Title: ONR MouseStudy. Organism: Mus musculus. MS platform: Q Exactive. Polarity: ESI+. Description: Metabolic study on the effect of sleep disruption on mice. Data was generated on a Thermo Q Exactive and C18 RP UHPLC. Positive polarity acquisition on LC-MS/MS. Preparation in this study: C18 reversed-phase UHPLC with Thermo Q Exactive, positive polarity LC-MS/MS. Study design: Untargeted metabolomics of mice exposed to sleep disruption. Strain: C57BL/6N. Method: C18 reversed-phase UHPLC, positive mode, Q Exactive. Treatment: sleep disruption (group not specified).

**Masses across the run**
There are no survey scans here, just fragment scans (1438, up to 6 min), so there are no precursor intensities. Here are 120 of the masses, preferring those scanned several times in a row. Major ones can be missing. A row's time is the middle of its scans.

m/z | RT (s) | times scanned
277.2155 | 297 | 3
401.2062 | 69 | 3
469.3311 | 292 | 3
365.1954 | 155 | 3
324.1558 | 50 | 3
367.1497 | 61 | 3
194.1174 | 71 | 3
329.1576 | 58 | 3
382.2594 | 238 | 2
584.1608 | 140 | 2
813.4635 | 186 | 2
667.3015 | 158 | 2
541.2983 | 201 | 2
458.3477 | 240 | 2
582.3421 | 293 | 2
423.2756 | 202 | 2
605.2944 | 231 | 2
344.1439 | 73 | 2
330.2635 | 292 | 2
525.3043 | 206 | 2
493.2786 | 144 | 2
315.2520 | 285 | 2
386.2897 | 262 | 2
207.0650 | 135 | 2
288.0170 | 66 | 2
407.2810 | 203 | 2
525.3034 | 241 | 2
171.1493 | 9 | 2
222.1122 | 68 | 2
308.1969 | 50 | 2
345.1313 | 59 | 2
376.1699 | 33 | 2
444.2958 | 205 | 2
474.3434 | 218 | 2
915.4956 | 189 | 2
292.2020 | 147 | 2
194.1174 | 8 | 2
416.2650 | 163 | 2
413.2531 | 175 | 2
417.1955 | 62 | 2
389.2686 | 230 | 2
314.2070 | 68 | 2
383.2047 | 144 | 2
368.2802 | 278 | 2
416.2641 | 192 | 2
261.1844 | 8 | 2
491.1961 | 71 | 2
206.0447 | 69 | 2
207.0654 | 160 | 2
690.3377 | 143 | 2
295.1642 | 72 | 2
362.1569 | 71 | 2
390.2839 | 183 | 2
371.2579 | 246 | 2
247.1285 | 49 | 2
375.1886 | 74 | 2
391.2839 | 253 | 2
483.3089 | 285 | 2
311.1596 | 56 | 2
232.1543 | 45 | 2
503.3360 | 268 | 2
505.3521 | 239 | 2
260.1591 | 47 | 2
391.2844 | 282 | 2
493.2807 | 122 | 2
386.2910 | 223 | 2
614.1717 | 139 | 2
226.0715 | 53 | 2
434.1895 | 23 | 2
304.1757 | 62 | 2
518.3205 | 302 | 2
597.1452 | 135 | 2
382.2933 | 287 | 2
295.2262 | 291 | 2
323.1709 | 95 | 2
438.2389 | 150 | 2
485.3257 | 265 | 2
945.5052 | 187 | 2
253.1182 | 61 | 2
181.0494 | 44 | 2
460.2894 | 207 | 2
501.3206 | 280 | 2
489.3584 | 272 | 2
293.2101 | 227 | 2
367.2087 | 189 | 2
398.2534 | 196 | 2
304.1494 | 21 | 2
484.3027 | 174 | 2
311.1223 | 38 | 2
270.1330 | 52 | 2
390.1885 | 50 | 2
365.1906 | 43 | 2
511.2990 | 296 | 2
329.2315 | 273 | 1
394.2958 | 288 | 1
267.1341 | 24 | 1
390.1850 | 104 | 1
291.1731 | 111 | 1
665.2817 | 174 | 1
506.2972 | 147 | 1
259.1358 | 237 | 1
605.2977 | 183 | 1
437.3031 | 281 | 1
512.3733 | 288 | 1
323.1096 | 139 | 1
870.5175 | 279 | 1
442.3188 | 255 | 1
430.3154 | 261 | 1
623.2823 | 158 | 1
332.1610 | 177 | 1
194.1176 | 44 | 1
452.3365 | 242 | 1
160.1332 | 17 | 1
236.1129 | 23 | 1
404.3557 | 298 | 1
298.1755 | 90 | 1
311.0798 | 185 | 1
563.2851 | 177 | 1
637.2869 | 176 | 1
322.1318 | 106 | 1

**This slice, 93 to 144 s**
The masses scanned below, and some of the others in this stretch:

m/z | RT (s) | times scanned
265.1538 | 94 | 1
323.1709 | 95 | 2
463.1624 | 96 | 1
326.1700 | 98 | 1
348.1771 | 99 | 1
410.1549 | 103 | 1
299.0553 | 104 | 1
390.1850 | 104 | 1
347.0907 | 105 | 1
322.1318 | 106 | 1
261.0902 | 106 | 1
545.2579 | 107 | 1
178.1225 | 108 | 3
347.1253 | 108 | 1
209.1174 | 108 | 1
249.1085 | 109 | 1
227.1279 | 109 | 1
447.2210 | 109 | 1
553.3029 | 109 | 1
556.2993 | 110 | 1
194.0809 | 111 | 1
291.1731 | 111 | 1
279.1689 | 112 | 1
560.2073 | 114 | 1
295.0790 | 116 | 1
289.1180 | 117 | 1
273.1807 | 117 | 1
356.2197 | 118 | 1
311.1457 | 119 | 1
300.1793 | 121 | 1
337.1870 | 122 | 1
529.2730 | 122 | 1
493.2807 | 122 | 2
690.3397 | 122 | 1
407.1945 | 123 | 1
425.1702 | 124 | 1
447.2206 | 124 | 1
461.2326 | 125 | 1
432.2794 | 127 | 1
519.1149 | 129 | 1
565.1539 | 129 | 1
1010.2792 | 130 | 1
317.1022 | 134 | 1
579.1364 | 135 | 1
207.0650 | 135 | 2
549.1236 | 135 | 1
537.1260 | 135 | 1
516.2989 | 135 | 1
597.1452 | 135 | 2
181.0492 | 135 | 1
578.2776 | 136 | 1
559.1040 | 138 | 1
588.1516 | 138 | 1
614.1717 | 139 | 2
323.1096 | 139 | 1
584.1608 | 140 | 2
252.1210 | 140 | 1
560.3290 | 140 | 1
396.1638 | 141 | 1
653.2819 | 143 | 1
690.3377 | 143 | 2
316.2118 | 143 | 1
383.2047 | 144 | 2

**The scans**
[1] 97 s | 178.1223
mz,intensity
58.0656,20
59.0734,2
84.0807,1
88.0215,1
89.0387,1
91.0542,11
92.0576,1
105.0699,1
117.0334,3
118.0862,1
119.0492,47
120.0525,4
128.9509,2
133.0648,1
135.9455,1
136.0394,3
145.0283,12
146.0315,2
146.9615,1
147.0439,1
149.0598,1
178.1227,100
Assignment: Composition C11H16NO+; not identified further. Estimated probability 1.00.
Fragment ions:
  58.0656 = C3H8N+
  91.0542 = C7H7+ loss of C4H9NO
  119.0492 = C8H7O+ loss of C3H9N
  178.1227 = C11H16NO+ (precursor)
Candidates for C11H16NO [M]+, with the chance of each:
  (2-formylphenyl)methyl-trimethylazanium, C[N+](C)(C)Cc1ccccc1C=O 0.16
  trimethyl(phenacyl)azanium, C[N+](C)(C)CC(=O)c1ccccc1 0.09
  (3-formylphenyl)methyl-trimethylazanium, C[N+](C)(C)Cc1cccc(C=O)c1 0.06
  none of these 0.69

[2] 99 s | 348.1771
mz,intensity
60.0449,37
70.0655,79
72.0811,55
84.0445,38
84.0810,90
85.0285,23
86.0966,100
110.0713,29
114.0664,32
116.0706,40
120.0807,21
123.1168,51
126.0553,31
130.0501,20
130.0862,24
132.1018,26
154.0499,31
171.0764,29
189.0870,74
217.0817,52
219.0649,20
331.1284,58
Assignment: Low-mass fragments fit 130.0501 C5H8NO3+, 126.0553 C6H8NO2+, 123.1168 C9H15+, 120.0807 C8H10N+, 116.0706 C5H10NO2+, 86.0966 C5H12N+, 85.0285 C4H5O2+, 84.0810 C5H10N+, 84.0445 C4H6NO+, 72.0811 C4H10N+, 70.0655 C4H8N+, 60.0449 C2H6NO+. Often a marker: 120.0807 (phenylalanine immonium), 86.0966 (leucine or isoleucine immonium), 84.0810 (lysine or pipecolate immonium); isomers are possible.

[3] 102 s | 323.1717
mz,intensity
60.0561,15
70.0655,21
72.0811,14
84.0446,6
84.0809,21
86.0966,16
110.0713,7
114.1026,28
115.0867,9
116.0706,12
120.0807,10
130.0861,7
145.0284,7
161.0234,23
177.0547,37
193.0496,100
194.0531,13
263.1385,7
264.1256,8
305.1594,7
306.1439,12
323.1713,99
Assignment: C15H23N4O4+; most likely C15H22N4O4 as [M+H]+. No structure assigned. Estimated probability 0.96. Class: Cinnamic acids and derivatives.
Fragment ions:
  70.0655 = C4H8N+
  72.0811 = C4H10N+
  84.0446 = C4H6NO+
  84.0809 = C5H10N+
  86.0966 = C5H12N+
  110.0713 = C5H8N3+
  114.1026 = C5H12N3+
  115.0867 = C5H11N2O+
  116.0706 = C5H10NO2+
  120.0807 = C8H10N+
  130.0861 = C6H12NO2+
  145.0284 = C9H5O2+
  161.0234 = C9H5O3+
  177.0547 = C10H9O3+
  193.0496 = C10H9O4+
  263.1385 = C14H19N2O3+ loss of CH4N2O
  305.1594 = C15H21N4O3+ loss of H2O
  306.1439 = C15H20N3O4+ loss of NH3
  323.1713 = C15H23N4O4+ (precursor)

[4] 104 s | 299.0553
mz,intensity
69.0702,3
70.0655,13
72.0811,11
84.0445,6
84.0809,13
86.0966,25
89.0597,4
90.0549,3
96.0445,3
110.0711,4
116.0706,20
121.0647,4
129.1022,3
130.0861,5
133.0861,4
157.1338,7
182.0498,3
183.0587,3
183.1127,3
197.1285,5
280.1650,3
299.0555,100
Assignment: Low-mass fragments fit 116.0706 C5H10NO2+, 90.0549 C3H8NO2+, 89.0597 C4H9O2+, 86.0966 C5H12N+, 84.0809 C5H10N+, 84.0445 C4H6NO+, 72.0811 C4H10N+, 70.0655 C4H8N+, 69.0702 C5H9+. Often a marker: 89.0597 (polyethylene glycol unit), 86.0966 (leucine or isoleucine immonium), 84.0809 (lysine or pipecolate immonium); isomers are possible.

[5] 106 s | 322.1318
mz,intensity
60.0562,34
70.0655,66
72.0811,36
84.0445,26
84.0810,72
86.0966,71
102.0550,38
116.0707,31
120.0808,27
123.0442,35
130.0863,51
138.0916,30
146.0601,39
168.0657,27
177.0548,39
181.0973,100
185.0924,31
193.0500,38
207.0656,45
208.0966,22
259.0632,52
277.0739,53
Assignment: Losses from the precursor: C2H7N to 277.0739. Low-mass fragments fit 120.0808 C8H10N+, 116.0707 C5H10NO2+, 102.0550 C4H8NO2+, 86.0966 C5H12N+, 84.0810 C5H10N+, 84.0445 C4H6NO+, 72.0811 C4H10N+, 70.0655 C4H8N+. Often a marker: 120.0808 (phenylalanine immonium), 86.0966 (leucine or isoleucine immonium), 84.0810 (lysine or pipecolate immonium); isomers are possible.

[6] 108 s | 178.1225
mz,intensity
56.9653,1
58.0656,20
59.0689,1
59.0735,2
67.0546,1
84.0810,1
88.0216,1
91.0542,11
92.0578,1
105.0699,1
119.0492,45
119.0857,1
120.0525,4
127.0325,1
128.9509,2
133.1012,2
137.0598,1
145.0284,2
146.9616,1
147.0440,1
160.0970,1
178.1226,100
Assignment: Composition C11H16NO+; not identified further. Estimated probability 1.00. Class: Benzene and substituted derivatives.
Fragment ions:
  58.0656 = C3H8N+
  91.0542 = C7H7+ loss of C4H9NO
  119.0492 = C8H7O+ loss of C3H9N
  178.1226 = C11H16NO+ (precursor)
Candidates for C11H16NO [M]+, with the chance of each:
  (3-formylphenyl)methyl-trimethylazanium, C[N+](C)(C)Cc1cccc(C=O)c1 0.34
  (2-formylphenyl)methyl-trimethylazanium, C[N+](C)(C)Cc1ccccc1C=O 0.27
  trimethyl(phenacyl)azanium, C[N+](C)(C)CC(=O)c1ccccc1 0.16
  (4-formylphenyl)methyl-trimethylazanium, C[N+](C)(C)Cc1ccc(C=O)cc1 0.04
  none of these 0.19

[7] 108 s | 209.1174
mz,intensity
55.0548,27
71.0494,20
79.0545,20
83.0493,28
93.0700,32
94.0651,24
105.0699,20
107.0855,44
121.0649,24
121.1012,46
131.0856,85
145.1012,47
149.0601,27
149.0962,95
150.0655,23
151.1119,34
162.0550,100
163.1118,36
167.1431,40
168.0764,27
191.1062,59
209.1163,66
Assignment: Losses from the precursor: H2O to 191.1062, CH2O2 to 163.1118, C2H4O2 to 149.0962, CH2O2 + H2O to 145.1012. Low-mass fragments fit 145.1012 C11H13+, 131.0856 C10H11+, 107.0855 C8H11+, 105.0699 C8H9+, 93.0700 C7H9+, 79.0545 C6H7+, 55.0548 C4H7+.

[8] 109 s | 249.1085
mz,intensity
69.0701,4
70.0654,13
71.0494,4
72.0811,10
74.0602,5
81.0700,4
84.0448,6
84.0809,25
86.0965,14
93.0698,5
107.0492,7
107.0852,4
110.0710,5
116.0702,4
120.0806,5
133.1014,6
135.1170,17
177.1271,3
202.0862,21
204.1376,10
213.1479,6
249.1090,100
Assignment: Low-mass fragments fit 135.1170 C10H15+, 133.1014 C10H13+, 116.0702 C5H10NO2+, 107.0852 C8H11+, 93.0698 C7H9+, 86.0965 C5H12N+, 84.0809 C5H10N+, 84.0448 C4H6NO+, 81.0700 C6H9+, 74.0602 C3H8NO+, 72.0811 C4H10N+, 70.0654 C4H8N+, 69.0701 C5H9+. Often a marker: 86.0965 (leucine or isoleucine immonium), 84.0809 (lysine or pipecolate immonium), 84.0448 (glutamate or glutamine fragment); isomers are possible.

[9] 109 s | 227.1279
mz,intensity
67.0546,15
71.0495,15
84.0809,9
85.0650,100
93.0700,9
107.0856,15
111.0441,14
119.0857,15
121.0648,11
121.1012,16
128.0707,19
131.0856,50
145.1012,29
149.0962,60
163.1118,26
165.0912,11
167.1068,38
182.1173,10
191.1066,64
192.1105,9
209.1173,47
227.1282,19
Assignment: [M+H]+ of C12H18O4, probably 12-hydroxyjasmonic acid, O=C(O)CC1CCC(=O)C1CC=CCCO. Estimated probability 0.86. Class: Fatty Acyls.
Fragment ions:
  67.0546 = C5H7+
  71.0495 = C4H7O+ (*C=CCCO)
  85.0650 = C5H9O+ (*CC=CCCO)
  93.0700 = C7H9+
  107.0856 = C8H11+
  111.0441 = C6H7O2+
  119.0857 = C9H11+
  121.0648 = C8H9O+
  131.0856 = C10H11+
  145.1012 = C11H13+
  149.0962 = C10H13O+ loss of C2H6O3
  163.1118 = C11H15O+ loss of CH2O2 + H2O
  165.0912 = C10H13O2+ loss of C2H6O2
  167.1068 = C10H15O2+ (*C1CCC(=O)C1CC=CCCO)
  191.1066 = C12H15O2+ loss of 2 H2O
  209.1173 = C12H17O3+ loss of H2O
  227.1282 = C12H19O4+ (precursor)
Candidates for C12H18O4 [M+H]+, with the chance of each:
  12-hydroxyjasmonic acid, O=C(O)CC1CCC(=O)C1CC=CCCO 0.86
  5-[2-(5-acetyloxolan-2-yl)ethyl]oxolan-2-one, CC(=O)C1CCC(CCC2CCC(=O)O2)O1 0.03
  none of these 0.11

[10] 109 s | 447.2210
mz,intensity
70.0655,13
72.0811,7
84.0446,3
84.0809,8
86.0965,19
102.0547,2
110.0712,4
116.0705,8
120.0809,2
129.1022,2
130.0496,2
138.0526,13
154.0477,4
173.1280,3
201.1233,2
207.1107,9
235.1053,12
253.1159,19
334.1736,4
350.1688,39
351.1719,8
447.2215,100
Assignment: C20H32N4NaO6+; most likely C20H32N4O6 as [M+Na]+. No structure assigned. Estimated probability 0.93.
Fragment ions:
  70.0655 = C4H8N+
  72.0811 = C4H10N+
  84.0446 = C4H6NO+
  84.0809 = C5H10N+
  86.0965 = C5H12N+
  102.0547 = C4H8NO2+
  110.0712 = C5H8N3+
  116.0705 = C5H10NO2+
  120.0809 = C8H10N+
  129.1022 = C6H13N2O+
  130.0496 = C5H8NO3+
  138.0526 = C5H9NNaO2+
  154.0477 = C5H9NNaO3+
  173.1280 = C8H17N2O2+
  201.1233 = C9H17N2O3+
  207.1107 = C9H16N2NaO2+
  334.1736 = C15H25N3NaO4+
  447.2215 = C20H32N4NaO6+ (precursor)
Candidates for C20H32N4O6 [M+Na]+, with the chance of each:
  CC(=O)NC(C)C(=O)NC(C(=O)N1CCCC1C(=O)N1CCCC1C(=O)O)C(C)C (in silico) 0.11
  none of these 0.89

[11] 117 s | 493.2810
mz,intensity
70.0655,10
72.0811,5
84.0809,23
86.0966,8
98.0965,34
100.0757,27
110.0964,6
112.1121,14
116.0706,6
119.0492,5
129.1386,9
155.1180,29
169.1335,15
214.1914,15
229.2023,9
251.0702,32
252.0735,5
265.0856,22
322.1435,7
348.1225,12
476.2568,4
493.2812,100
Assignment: C28H37N4O4+; most likely C28H36N4O4 as [M+H]+. No structure assigned. Estimated probability 0.98.
Fragment ions:
  70.0655 = C4H8N+
  72.0811 = C4H10N+
  84.0809 = C5H10N+
  86.0966 = C5H12N+
  98.0965 = C6H12N+
  100.0757 = C5H10NO+
  110.0964 = C7H12N+
  112.1121 = C7H14N+
  116.0706 = C5H10NO2+
  119.0492 = C8H7O+
  129.1386 = C7H17N2+
  155.1180 = C8H15N2O+
  169.1335 = C9H17N2O+
  214.1914 = C11H24N3O+
  229.2023 = C11H25N4O+
  251.0702 = C16H11O3+
  265.0856 = C17H13O3+
  322.1435 = C20H20NO3+
  348.1225 = C21H18NO4+
  476.2568 = C28H34N3O4+ loss of NH3
  493.2812 = C28H37N4O4+ (precursor)
Candidates for C28H36N4O4 [M+H]+, with the chance of each:
  O=C1C2c3cc(ccc3OC2c2ccc(O)cc2)C2CC(O)=NCCCN1CCCCNCCCN2 0.28
  O=C1CC2NCCCNCCCCN(CCCN1)C(=O)C=Cc1ccc(O)c(c1)Oc1ccc2cc1 0.17
  O=C1CC2NCCCCNCCCN(CCCN1)C(=O)C1c3cc2ccc3OC1c1ccc(O)cc1 0.05
  O=C1CC2NCCCNCCCCN(CCCN1)C(=O)C1c3c(cccc32)OC1c1ccc(O)cc1 0.04
  none of these 0.46

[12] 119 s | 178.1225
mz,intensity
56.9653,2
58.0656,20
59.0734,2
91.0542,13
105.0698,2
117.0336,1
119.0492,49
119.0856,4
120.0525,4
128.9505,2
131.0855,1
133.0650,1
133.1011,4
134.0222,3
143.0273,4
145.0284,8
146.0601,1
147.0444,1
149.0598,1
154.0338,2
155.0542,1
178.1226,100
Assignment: Composition C11H16NO+; not identified further. Estimated probability 1.00.
Fragment ions:
  58.0656 = C3H8N+
  91.0542 = C7H7+ loss of C4H9NO
  119.0492 = C8H7O+ loss of C3H9N
  119.0856 = C9H11+ loss of C2H5NO
  133.1011 = C10H13+ loss of CH3NO
  178.1226 = C11H16NO+ (precursor)
Candidates for C11H16NO [M]+, with the chance of each:
  (2-formylphenyl)methyl-trimethylazanium, C[N+](C)(C)Cc1ccccc1C=O 0.16
  trimethyl(phenacyl)azanium, C[N+](C)(C)CC(=O)c1ccccc1 0.09
  (3-formylphenyl)methyl-trimethylazanium, C[N+](C)(C)Cc1cccc(C=O)c1 0.06
  none of these 0.69

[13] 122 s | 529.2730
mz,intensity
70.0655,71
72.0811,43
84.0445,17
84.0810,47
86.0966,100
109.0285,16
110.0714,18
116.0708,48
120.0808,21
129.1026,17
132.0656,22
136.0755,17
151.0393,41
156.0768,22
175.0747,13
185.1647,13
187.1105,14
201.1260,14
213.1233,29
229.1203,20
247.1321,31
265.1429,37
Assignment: Low-mass fragments fit 132.0656 C5H10NO3+, 120.0808 C8H10N+, 116.0708 C5H10NO2+, 86.0966 C5H12N+, 84.0810 C5H10N+, 84.0445 C4H6NO+, 72.0811 C4H10N+, 70.0655 C4H8N+. Often a marker: 120.0808 (phenylalanine immonium), 86.0966 (leucine or isoleucine immonium), 84.0810 (lysine or pipecolate immonium); isomers are possible.

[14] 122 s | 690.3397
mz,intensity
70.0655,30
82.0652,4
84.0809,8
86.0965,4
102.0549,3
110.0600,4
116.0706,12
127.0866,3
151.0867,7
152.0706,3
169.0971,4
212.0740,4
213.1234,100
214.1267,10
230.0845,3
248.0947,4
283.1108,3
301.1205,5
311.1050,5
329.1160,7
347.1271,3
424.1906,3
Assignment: C30H52N5O11S+; most likely C30H51N5O11S as [M+H]+. No structure assigned. Estimated probability 0.88.
Fragment ions:
  70.0655 = C4H8N+
  84.0809 = C5H10N+
  110.0600 = C6H8NO+
  116.0706 = C5H10NO2+
  151.0867 = C8H11N2O+
  212.0740 = C10H14NO2S+
  213.1234 = C10H17N2O3+
Candidates for C30H51N5O11S [M+H]+, with the chance of each:
  CSCCC(NCC(=O)C(O)C(O)C(O)CO)C(=O)NC(C)C(=O)NC(CC(C)C)C(=O)N1CCCC1C(=O)N1CCCC1C(=O)O (in silico) 0.20
  none of these 0.80

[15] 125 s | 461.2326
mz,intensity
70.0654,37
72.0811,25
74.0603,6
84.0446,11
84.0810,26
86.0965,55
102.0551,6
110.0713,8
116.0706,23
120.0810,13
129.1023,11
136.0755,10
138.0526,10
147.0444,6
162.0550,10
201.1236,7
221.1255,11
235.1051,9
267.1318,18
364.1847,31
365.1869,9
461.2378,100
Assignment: Low-mass fragments fit 120.0810 C8H10N+, 116.0706 C5H10NO2+, 102.0551 C4H8NO2+, 86.0965 C5H12N+, 84.0810 C5H10N+, 84.0446 C4H6NO+, 74.0603 C3H8NO+, 72.0811 C4H10N+, 70.0654 C4H8N+. Often a marker: 120.0810 (phenylalanine immonium), 86.0965 (leucine or isoleucine immonium), 84.0810 (lysine or pipecolate immonium); isomers are possible.

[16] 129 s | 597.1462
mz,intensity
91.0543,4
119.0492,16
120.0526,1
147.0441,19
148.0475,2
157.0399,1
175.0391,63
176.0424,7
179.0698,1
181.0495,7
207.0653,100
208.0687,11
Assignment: Ion formula probably C26H29O16+. Estimated probability 0.79. Class: Organooxygen compounds.
Fragment ions:
  119.0492 = C8H7O+
  147.0441 = C9H7O2+
  175.0391 = C10H7O3+
  181.0495 = C9H9O4+
  207.0653 = C11H11O4+

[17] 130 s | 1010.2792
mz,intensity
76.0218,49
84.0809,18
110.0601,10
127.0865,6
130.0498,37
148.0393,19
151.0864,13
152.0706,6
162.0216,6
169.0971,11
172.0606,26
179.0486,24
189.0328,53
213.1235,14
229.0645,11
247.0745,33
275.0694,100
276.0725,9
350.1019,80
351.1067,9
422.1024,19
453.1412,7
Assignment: Ion formula probably C40H52N9O18S2+. This ion alone may not settle the call. Estimated probability 0.66.
Fragment ions:
  76.0218 = C2H6NS+
  84.0809 = C5H10N+
  110.0601 = C6H8NO+
  127.0865 = C6H11N2O+
  130.0498 = C5H8NO3+
  151.0864 = C8H11N2O+
  162.0216 = C5H8NO3S+

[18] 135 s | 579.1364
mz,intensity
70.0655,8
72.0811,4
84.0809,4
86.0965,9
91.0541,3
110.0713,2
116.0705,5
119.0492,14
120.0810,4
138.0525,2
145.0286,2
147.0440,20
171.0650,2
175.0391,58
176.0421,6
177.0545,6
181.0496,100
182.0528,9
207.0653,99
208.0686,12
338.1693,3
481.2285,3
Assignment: C26H27O15+; most likely C26H26O15 as [M+H]+. No structure assigned. Estimated probability 0.85. Class: Cinnamic acids and derivatives.
Fragment ions:
  119.0492 = C8H7O+
  147.0440 = C9H7O2+
  175.0391 = C10H7O3+
  177.0545 = C10H9O3+
  181.0496 = C9H9O4+
  207.0653 = C11H11O4+

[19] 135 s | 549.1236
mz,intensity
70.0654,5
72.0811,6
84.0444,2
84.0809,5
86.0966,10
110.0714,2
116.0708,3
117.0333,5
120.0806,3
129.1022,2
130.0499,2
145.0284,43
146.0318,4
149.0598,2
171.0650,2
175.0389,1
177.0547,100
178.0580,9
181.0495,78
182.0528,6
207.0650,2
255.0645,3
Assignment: Low-mass fragments fit 86.0966 C5H12N+, 72.0811 C4H10N+, 70.0654 C4H8N+.

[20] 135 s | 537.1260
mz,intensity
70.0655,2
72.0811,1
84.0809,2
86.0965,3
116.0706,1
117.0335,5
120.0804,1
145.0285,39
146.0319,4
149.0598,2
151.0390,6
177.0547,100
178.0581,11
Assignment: Ion formula probably C24H25O14+. Estimated probability 0.66.
Fragment ions:
  117.0335 = C8H5O+
  145.0285 = C9H5O2+
  151.0390 = C8H7O3+
  177.0547 = C10H9O3+

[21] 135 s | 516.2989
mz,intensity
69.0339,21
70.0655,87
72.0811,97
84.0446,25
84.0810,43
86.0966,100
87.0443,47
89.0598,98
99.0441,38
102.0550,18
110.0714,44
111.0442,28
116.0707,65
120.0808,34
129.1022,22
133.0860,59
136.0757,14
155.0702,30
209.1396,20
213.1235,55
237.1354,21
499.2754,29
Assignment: Losses from the precursor: NH3 to 499.2754. Low-mass fragments fit 120.0808 C8H10N+, 116.0707 C5H10NO2+, 102.0550 C4H8NO2+, 89.0598 C4H9O2+, 87.0443 C4H7O2+, 86.0966 C5H12N+, 84.0810 C5H10N+, 84.0446 C4H6NO+, 72.0811 C4H10N+, 70.0655 C4H8N+, 69.0339 C4H5O+. Often a marker: 120.0808 (phenylalanine immonium), 89.0598 (polyethylene glycol unit), 86.0966 (leucine or isoleucine immonium); isomers are possible.

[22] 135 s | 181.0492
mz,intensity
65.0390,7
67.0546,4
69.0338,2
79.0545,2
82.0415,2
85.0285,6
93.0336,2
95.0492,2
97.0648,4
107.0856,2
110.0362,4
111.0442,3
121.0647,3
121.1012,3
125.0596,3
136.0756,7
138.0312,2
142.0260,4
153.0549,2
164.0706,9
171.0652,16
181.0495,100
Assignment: Composition C9H9O4+; not identified further. Estimated probability 0.99.
Fragment ions:
  65.0390 = C5H5+
  67.0546 = C5H7+
  69.0338 = C4H5O+
  79.0545 = C6H7+
  85.0285 = C4H5O2+ loss of C5H4O2
  93.0336 = C6H5O+ loss of C3H4O3
  95.0492 = C6H7O+ loss of C3H2O3
  97.0648 = C6H9O+ loss of C3O3
  110.0362 = C6H6O2+•
  111.0442 = C6H7O2+ loss of C3H2O2
  125.0596 = C7H9O2+ loss of C2O2
  138.0312 = C7H6O3+•
  142.0260 = C6H6O4+•
  153.0549 = C8H9O3+ loss of CO
  181.0495 = C9H9O4+ (precursor)

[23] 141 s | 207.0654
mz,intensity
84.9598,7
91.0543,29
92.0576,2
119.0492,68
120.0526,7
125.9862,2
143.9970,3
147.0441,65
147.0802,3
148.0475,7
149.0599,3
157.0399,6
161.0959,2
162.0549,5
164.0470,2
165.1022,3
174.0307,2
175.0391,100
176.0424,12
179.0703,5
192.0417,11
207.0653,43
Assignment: Composition C11H11O4+; not identified further. Estimated probability 1.00. Class: Cinnamic acids and derivatives.
Fragment ions:
  91.0543 = C7H7+
  119.0492 = C8H7O+ loss of C3H4O3
  147.0441 = C9H7O2+ loss of C2H4O2
  175.0391 = C10H7O3+ loss of CH4O
  179.0703 = C10H11O3+ loss of CO
  192.0417 = C10H8O4+•
  207.0653 = C11H11O4+ (precursor)

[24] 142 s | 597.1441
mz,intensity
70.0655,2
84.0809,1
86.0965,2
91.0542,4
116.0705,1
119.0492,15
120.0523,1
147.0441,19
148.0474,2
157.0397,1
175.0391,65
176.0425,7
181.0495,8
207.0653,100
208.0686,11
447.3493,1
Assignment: Ion formula probably C26H29O16+. Estimated probability 0.79. Class: Organooxygen compounds.
Fragment ions:
  119.0492 = C8H7O+
  147.0441 = C9H7O2+
  175.0391 = C10H7O3+
  181.0495 = C9H9O4+
  207.0653 = C11H11O4+

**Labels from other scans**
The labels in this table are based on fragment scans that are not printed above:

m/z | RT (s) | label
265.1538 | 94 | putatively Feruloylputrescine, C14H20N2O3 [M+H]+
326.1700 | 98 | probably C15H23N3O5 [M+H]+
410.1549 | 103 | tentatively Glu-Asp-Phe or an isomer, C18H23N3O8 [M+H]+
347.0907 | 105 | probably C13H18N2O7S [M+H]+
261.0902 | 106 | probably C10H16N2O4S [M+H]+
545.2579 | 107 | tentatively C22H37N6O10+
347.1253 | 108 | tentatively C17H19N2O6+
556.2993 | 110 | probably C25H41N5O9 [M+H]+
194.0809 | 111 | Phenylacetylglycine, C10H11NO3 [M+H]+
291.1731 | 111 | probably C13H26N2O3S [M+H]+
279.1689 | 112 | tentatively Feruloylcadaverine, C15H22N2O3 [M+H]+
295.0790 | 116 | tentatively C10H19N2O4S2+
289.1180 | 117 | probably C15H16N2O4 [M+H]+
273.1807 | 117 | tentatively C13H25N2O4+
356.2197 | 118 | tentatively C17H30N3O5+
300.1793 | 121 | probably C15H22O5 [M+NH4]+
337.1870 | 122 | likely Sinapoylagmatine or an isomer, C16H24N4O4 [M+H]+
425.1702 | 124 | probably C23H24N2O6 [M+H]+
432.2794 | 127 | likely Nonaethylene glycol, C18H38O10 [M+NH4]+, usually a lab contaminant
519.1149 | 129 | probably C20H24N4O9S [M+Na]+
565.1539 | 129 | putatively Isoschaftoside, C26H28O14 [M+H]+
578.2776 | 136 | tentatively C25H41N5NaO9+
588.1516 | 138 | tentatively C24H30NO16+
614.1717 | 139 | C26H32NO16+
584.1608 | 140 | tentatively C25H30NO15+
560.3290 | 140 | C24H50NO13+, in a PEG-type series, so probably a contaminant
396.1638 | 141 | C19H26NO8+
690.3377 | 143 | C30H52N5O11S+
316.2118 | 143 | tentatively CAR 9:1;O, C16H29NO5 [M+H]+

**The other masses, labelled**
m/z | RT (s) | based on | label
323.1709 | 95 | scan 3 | probably C15H22N4O4 [M+H]+
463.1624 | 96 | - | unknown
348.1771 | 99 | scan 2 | unknown
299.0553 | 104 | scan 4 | unknown
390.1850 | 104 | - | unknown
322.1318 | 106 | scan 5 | unknown
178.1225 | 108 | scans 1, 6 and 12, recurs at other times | C11H16NO+ (perhaps background, or a peak's tail)
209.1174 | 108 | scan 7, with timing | probably [M+H-H2O]+ of the molecule that gives 227.1279 (likely 12-hydroxyjasmonic acid)
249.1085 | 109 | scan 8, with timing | probably [M+Na]+ of the molecule that gives 227.1279 (likely 12-hydroxyjasmonic acid)
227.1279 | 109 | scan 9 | likely 12-hydroxyjasmonic acid, C12H18O4 [M+H]+
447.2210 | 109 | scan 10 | probably C20H32N4O6 [M+Na]+
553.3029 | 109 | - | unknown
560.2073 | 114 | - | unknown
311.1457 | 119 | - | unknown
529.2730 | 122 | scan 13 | unknown
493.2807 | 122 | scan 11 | probably C28H36N4O4 [M+H]+
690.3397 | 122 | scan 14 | probably C30H51N5O11S [M+H]+
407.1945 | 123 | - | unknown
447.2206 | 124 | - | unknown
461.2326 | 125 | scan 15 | unknown
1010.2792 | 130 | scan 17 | tentatively C40H52N9O18S2+
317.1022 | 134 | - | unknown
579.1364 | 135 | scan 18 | probably C26H26O15 [M+H]+
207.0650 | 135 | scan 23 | C11H11O4+
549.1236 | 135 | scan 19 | unknown
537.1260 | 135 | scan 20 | tentatively C24H25O14+
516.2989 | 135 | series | likely an ethoxylated polymer, in a series 44.026 Da apart in neutral mass
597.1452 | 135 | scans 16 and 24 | tentatively C26H29O16+
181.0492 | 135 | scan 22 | C9H9O4+
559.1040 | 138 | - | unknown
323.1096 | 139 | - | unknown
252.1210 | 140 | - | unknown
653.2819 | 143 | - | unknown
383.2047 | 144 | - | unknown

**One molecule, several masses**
- At 109 s, 3 masses probably come from one molecule, likely 12-hydroxyjasmonic acid (C12H18O4): 227.1279 [M+H]+, 249.1085 [M+Na]+ and 209.1174 [M+H-H2O]+.